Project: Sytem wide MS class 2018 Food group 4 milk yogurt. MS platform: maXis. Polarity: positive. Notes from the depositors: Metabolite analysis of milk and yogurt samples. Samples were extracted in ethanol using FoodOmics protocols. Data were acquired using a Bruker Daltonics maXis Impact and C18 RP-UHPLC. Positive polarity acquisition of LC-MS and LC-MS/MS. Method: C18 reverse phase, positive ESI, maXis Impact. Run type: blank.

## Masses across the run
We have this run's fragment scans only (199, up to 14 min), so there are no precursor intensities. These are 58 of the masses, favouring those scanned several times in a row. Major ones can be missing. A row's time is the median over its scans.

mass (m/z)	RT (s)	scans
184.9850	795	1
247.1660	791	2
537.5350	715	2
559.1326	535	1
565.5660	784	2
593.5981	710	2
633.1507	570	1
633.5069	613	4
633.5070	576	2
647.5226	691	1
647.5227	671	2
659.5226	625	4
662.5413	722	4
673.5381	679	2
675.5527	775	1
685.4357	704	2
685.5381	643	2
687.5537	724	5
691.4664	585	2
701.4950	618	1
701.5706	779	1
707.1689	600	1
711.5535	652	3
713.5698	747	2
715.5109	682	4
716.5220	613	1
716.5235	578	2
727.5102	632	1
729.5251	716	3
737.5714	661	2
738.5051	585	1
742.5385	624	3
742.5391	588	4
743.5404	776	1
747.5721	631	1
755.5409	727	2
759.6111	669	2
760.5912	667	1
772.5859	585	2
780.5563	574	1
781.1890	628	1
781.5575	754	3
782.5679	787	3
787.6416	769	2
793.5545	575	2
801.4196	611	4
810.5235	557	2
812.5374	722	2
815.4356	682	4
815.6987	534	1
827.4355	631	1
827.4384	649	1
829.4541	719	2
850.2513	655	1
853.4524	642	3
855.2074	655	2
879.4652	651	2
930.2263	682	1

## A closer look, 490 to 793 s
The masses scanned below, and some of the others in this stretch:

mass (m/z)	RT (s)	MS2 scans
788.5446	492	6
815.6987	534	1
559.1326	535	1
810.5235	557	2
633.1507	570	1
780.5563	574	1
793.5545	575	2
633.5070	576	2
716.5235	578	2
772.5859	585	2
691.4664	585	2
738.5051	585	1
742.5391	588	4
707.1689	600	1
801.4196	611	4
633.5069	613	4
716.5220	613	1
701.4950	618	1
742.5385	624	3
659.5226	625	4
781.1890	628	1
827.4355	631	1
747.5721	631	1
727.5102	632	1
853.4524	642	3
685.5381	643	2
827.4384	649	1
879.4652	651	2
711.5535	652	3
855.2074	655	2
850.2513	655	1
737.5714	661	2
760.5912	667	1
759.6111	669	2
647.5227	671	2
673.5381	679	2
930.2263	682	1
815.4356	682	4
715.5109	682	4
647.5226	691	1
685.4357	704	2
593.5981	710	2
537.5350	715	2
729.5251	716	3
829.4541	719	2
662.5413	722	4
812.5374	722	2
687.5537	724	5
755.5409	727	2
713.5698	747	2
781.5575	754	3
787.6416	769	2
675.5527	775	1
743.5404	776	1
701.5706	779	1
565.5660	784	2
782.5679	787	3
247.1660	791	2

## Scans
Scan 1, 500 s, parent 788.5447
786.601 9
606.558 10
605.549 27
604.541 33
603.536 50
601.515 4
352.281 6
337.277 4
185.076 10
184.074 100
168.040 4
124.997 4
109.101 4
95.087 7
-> [M+H]+ of PS 36:2, C42H78NO10P (rule-based lipid annotation).
Assigned peaks:
109.101 C8H13+
603.536 C39H71O4+
604.541 C35H75NO4P+
605.549 C39H73O4+

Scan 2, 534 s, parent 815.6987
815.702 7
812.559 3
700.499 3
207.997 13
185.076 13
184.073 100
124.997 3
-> [M+H]+ of SM 42:1;O2, C47H95N2O6P (rule-based lipid annotation). Sum composition; the individual chains are not resolved.

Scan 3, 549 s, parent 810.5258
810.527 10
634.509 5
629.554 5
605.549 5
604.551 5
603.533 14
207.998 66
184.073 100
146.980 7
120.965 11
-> Ion formula C42H78NNaO10P+; adduct and structure open. (p = 0.92). Likely class: Glycerophospholipids. This ion alone may not settle the call.
Assigned peaks:
207.998 C3H8NNaO6P+
604.551 C35H74NO6+
629.554 C41H73O4+
810.527 precursor

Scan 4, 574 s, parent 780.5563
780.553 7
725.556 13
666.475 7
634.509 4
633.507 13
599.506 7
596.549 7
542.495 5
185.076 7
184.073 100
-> [M+H]+ of PC 36:5, C44H78NO8P (rule-based lipid annotation).
Assigned peaks:
542.495 C36H64NO2+
780.553 precursor

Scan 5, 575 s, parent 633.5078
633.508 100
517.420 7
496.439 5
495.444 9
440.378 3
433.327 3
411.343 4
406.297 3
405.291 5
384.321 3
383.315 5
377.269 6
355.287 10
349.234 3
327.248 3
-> Ion formula C37H70NaO6+; adduct and structure open. A better scan would help confirm this.

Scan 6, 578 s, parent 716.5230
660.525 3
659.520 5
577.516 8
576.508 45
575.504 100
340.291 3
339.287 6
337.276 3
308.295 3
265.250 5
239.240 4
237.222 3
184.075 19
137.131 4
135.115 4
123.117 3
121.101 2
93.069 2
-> Ion formula C39H75NO8P+; adduct and structure open. (p = 0.98). Likely class: Glycerophospholipids. A better scan would help confirm this.
Assigned peaks:
575.504 C37H67O4+

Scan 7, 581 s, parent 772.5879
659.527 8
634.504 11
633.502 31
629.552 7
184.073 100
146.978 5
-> Ion C43H83NO8P+, likely [M+H]+ of C43H82NO8P; structure open. (p = 0.72).
Assigned peaks:
629.552 C41H73O4+

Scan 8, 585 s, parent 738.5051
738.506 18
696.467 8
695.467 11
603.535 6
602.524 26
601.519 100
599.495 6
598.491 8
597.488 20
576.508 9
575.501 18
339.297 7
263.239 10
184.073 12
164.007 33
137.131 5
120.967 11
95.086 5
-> Best ion formula, uncertain: C39H74NNaO8P+. (p = 0.86). Likely class: Glycerophospholipids.
Assigned peaks:
95.086 C7H11+
164.007 C6H5NaO4+•
575.501 C35H68NaO4+
601.519 C37H70NaO4+
738.506 precursor

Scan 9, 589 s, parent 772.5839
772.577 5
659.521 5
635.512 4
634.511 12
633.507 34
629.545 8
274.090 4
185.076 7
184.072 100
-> Ion formula C43H83NO8P+; adduct and structure open.

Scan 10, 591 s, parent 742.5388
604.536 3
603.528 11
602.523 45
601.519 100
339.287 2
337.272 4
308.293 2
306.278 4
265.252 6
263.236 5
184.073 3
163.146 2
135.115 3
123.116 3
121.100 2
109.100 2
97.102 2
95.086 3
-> Lipid: PE 36:3 (C41H76NO8P, [M+H]+). Only the total of carbons and double bonds is known.
Assigned peaks:
263.236 C18H31O+
265.252 C18H33O+
306.278 C20H36NO+
337.272 C21H37O3+
601.519 C39H69O4+

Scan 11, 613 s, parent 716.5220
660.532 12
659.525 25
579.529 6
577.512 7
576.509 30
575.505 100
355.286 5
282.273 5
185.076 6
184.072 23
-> Ion formula C39H75NO8P+; adduct and structure open. (p = 1.00). Likely class: Glycerophospholipids.
Assigned peaks:
355.286 C21H39O4+
575.505 C37H67O4+
660.532 C37H75NO6P+ loss of C2O2

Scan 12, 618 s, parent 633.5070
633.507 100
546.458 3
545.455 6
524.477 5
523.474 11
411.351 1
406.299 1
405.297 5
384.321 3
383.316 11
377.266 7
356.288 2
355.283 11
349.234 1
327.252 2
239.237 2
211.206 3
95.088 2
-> Ion C37H70NaO6+, likely [M+Na]+ of C37H70O6; structure open. (p = 1.00). Likely class: Glycerolipids.
Assigned peaks:
211.206 C14H27O+
239.237 C16H31O+
349.234 C19H34NaO4+
377.266 C21H38NaO4+
383.316 C23H43O4+
405.297 C23H42NaO4+
523.474 C33H63O4+
633.507 precursor

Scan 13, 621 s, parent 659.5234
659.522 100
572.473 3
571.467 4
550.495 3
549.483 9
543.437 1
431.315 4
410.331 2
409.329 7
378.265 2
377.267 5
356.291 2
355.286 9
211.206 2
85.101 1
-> Ion formula C39H72NaO6+; adduct and structure open. (p = 1.00). Likely class: Glycerolipids.
Assigned peaks:
85.101 C6H13+
211.206 C14H27O+
377.267 C21H38NaO4+
409.329 C23H46NaO4+
431.315 C25H44NaO4+
543.437 C33H60NaO4+
549.483 C33H66NaO4+
659.522 precursor

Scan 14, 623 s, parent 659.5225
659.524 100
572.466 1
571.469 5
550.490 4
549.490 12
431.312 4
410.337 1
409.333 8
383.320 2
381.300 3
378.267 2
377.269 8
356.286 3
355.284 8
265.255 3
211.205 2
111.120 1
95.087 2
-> Best ion formula, uncertain: C39H72NaO6+.
Assigned peaks:
377.269 C23H37O4+
381.300 C23H41O4+
409.333 C25H45O4+
431.312 C25H44NaO4+
549.490 C35H65O4+
571.469 C35H64NaO4+ loss of C4H8O2
659.524 precursor

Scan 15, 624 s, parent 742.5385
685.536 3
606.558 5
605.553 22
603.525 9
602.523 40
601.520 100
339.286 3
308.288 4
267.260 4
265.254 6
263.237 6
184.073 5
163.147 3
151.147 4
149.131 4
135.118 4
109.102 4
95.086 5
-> Ion formula C41H77NO8P+; adduct and structure open. (p = 1.00).
Assigned peaks:
95.086 C7H11+
263.237 C18H31O+
265.254 C18H33O+
601.520 C39H69O4+
605.553 C39H73O4+

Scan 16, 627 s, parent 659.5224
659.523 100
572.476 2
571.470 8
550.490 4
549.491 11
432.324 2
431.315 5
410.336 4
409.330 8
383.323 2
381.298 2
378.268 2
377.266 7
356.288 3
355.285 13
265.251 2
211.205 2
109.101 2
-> Best ion formula, uncertain: C39H72NaO6+.
Assigned peaks:
109.101 C8H13+
265.251 C16H34NaO+
355.285 C21H39O4+
377.266 C21H38NaO4+
381.298 C21H42NaO4+
431.315 C25H44NaO4+
659.523 precursor

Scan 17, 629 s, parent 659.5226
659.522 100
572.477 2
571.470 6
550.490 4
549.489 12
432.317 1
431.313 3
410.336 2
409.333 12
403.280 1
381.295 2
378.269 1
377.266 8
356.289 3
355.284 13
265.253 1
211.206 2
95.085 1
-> Best ion formula, uncertain: C39H72NaO6+.
Assigned peaks:
95.085 C7H11+
211.206 C14H27O+
265.253 C18H33O+
355.284 C21H39O4+
377.266 C21H38NaO4+
403.280 C23H40NaO4+
431.313 C25H44NaO4+
549.489 C35H65O4+
659.522 precursor

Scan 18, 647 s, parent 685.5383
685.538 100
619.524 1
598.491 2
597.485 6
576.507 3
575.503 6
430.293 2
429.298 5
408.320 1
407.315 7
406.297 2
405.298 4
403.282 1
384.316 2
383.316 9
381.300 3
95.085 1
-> Ion C41H74NaO6+, likely [M+Na]+ of C41H74O6; structure open. (p = 0.97). Likely class: Glycerolipids.
Assigned peaks:
381.300 C23H41O4+
383.316 C23H43O4+
405.298 C23H42NaO4+
407.315 C25H43O4+
429.298 C25H42NaO4+
597.485 C37H66NaO4+ loss of C4H8O2
685.538 precursor

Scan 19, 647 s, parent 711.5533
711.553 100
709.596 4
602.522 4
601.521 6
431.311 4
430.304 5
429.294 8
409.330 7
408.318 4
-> Ion formula C43H76NaO6+; adduct and structure open. (p = 0.95). Likely class: Glycerolipids.
Assigned peaks:
430.304 C25H43NaO4+•
431.311 C25H44NaO4+
601.521 C39H69O4+
711.553 precursor

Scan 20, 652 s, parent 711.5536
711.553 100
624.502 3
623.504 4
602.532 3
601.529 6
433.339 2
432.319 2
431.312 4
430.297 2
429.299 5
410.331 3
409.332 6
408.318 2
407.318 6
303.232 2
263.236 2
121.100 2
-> Ion formula C43H76NaO6+; adduct and structure open. (p = 0.93). Likely class: Glycerolipids. A better scan would help confirm this.
Assigned peaks:
303.232 C20H31O2+
409.332 C25H45O4+
431.312 C25H44NaO4+
601.529 C41H70NaO+
623.504 C41H67O4+
711.553 precursor

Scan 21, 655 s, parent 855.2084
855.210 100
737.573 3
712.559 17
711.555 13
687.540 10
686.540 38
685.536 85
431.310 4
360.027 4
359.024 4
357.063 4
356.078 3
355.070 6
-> Best ion formula, uncertain: C42H40NaO18+. A better scan would help confirm this. Much of the strong signal is not assigned to this ion.

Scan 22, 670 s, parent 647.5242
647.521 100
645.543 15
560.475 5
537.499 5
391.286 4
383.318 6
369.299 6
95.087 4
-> Ion formula C38H72NaO6+; adduct and structure open. A better scan would help confirm this.

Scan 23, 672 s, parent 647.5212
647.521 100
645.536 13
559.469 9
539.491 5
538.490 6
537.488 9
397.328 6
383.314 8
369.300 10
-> Ion formula C38H72NaO6+; adduct and structure open. (p = 0.96). Likely class: Glycerolipids.
Assigned peaks:
369.300 C22H41O4+
397.328 C22H46NaO4+
559.469 C34H64NaO4+ loss of C4H8O2
647.521 precursor

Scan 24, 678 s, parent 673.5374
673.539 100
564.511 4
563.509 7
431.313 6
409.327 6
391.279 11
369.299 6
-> Ion formula C40H74NaO6+; adduct and structure open. (p = 1.00). Likely class: Glycerolipids.
Assigned peaks:
369.299 C22H41O4+
409.327 C23H46NaO4+
431.313 C25H44NaO4+
673.539 precursor

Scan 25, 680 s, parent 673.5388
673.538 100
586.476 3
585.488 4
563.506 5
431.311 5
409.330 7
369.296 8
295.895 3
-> Best ion formula, uncertain: C40H74NaO6+.
Assigned peaks:
369.296 C20H42NaO4+
563.506 C36H67O4+
673.538 precursor

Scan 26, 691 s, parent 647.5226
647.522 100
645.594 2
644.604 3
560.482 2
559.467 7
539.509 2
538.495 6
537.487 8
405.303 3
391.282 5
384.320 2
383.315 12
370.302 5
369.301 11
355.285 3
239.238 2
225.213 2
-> Ion C38H72NaO6+, likely [M+Na]+ of C38H72O6; structure open. (p = 0.96).
Assigned peaks:
355.285 C21H39O4+
369.301 C22H41O4+
383.315 C23H43O4+
391.282 C22H40NaO4+
559.467 C34H64NaO4+ loss of C4H8O2
560.482 C36H64O4+•
647.522 precursor

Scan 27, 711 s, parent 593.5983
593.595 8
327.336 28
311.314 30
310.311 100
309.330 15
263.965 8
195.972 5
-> [M+H]+ of C38H76N2O2; probably CCCCCCCCCCCCCCCCCC(=O)NCCNC(=O)CCCCCCCCCCCCCCCCC or a near isomer. (p = 0.75). Likely class: Fatty Acyls.
Assigned peaks:
310.311 C20H40NO+
327.336 C20H43N2O+
593.595 precursor

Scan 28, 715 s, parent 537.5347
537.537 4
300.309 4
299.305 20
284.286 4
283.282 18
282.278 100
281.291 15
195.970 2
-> Tentatively N-[2-(hexadecanoylamino)ethyl]hexadecanamide, CCCCCCCCCCCCCCCC(=O)NCCNC(=O)CCCCCCCCCCCCCCC or a related isomer (C34H68N2O2, [M+H]+). (p = 0.68). Likely class: Fatty Acyls.
Assigned peaks:
282.278 C18H36NO+
299.305 C18H39N2O+
537.537 precursor

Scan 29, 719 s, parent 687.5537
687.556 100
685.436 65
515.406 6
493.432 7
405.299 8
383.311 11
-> Ion formula C41H76NaO6+; adduct and structure open.

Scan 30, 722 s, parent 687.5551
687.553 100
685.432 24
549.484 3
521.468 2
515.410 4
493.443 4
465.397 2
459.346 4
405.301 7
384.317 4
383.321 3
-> Ion formula C41H76NaO6+; adduct and structure open.

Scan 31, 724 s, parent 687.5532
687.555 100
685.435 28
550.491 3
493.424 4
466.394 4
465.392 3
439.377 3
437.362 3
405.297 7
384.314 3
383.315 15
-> Ion formula C41H76NaO6+; adduct and structure open. (p = 0.99). Likely class: Glycerolipids.
Assigned peaks:
383.315 C23H43O4+
405.297 C23H42NaO4+
687.555 precursor

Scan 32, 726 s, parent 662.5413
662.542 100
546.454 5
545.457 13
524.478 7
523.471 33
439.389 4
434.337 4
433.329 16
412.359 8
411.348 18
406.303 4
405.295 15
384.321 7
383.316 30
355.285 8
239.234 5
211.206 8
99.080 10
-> Unknown.

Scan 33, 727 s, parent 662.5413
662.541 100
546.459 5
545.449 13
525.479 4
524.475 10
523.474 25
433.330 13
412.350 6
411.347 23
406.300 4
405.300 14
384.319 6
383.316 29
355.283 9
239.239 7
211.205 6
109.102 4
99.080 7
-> Low-mass fragments fit 109.102 C8H13+.

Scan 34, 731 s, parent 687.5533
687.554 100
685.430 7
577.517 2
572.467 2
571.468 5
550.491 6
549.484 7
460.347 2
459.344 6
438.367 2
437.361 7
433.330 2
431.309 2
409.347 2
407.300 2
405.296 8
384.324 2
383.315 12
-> Ion C41H76NaO6+, likely [M+Na]+ of C41H76O6; structure open. (p = 0.96).
Assigned peaks:
459.344 C27H48NaO4+
549.484 C33H66NaO4+
571.468 C35H64NaO4+
687.554 precursor

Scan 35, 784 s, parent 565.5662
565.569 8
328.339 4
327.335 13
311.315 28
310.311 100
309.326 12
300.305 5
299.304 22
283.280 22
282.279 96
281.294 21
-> Best ion formula, uncertain: C36H73N2O2+. This spectrum alone may not be enough to confirm it. (p = 0.83).
Structure candidates for C36H72N2O2 [M+H]+, most likely first:
N-[2-(hexadecanoylamino)ethyl]octadecanamide, CCCCCCCCCCCCCCCCCC(=O)NCCNC(=O)CCCCCCCCCCCCCCC (0.11)
CCCCCCCCCCCCCCCC(=O)NCCN(CC)C(=O)CCCCCCCCCCCCCCC (in silico) (0.05)
other (0.84)
Assigned peaks:
282.279 C18H36NO+
309.326 C20H41N2+
310.311 C20H40NO+
565.569 precursor

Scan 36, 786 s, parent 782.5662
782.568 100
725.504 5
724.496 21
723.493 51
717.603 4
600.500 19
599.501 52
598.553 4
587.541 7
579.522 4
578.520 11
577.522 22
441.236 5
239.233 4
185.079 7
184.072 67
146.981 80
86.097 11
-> Ion formula C42H82NNaO8P+; adduct and structure open. (p = 0.97).
Assigned peaks:
86.097 C5H12N+
185.079 C7H14NaO4+
577.522 C40H67NO+•
587.541 C39H71O3+
598.553 C38H73NNaO2+
723.493 C39H73NaO8P+ loss of C3H9N
782.568 precursor

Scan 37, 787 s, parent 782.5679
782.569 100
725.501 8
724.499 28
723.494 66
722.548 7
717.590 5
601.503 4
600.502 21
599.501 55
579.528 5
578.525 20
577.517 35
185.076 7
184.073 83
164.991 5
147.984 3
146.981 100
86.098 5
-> Ion formula C42H82NNaO8P+; adduct and structure open. (p = 1.00). Likely class: Glycerophospholipids.
Assigned peaks:
599.501 C37H68NaO4+
723.494 C39H73NaO8P+ loss of C3H9N
782.569 precursor

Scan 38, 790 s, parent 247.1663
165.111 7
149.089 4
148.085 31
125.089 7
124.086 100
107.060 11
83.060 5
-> Best ion formula, uncertain: C12H19N6+. (p = 0.74).
Assigned peaks:
83.060 C4H7N2+
107.060 C6H7N2+
124.086 C6H10N3+

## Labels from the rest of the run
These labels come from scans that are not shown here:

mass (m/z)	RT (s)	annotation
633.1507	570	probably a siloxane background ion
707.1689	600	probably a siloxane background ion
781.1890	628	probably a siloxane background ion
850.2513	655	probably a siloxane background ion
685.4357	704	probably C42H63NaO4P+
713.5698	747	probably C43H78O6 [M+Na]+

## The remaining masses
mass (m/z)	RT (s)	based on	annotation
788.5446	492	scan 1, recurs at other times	PS 36:2, C42H78NO10P [M+H]+ (perhaps background, or a peak's tail)
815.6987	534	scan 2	SM 42:1;O2, C47H95N2O6P [M+H]+
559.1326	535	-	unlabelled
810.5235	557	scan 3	probably C42H78NNaO10P+
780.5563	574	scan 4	PC 36:5, C44H78NO8P [M+H]+
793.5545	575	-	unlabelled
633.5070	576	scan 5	probably C37H70NaO6+
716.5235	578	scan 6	probably C39H75NO8P+
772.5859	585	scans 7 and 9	probably C43H82NO8P [M+H]+
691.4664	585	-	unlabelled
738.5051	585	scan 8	tentatively C39H74NNaO8P+
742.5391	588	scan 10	PE 36:3, C41H76NO8P [M+H]+
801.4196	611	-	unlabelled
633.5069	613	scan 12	probably C37H70O6 [M+Na]+
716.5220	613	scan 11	C39H75NO8P+
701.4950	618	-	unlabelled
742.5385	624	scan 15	C41H77NO8P+
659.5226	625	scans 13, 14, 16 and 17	C39H72NaO6+
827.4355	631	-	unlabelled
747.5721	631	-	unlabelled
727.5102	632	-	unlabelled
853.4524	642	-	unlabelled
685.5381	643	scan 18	probably C41H74O6 [M+Na]+
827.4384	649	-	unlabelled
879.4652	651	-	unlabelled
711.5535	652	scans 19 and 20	C43H76NaO6+
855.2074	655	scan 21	tentatively C42H40NaO18+ (the spectrum may be mixed)
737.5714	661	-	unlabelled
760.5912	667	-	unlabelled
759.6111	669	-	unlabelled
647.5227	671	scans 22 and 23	probably C38H72NaO6+
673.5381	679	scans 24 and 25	C40H74NaO6+
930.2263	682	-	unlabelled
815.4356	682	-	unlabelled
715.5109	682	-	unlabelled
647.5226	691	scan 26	probably C38H72O6 [M+Na]+
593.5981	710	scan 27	likely CCCCCCCCCCCCCCCCCC(=O)NCCNC(=O)CCCCCCCCCCCCCCCCC or an isomer, C38H76N2O2 [M+H]+, usually a lab contaminant
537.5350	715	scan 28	tentatively N-[2-(hexadecanoylamino)ethyl]hexadecanamide or an isomer, C34H68N2O2 [M+H]+, usually a lab contaminant
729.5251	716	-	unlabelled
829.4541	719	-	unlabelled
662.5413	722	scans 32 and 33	unlabelled
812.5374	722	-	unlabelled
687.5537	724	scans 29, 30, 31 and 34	probably C41H76O6 [M+Na]+
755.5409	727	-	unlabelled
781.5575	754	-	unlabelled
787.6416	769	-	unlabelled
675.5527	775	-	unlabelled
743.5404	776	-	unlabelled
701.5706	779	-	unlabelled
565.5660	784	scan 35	tentatively C36H73N2O2+
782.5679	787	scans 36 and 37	C42H82NNaO8P+
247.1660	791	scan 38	tentatively C12H19N6+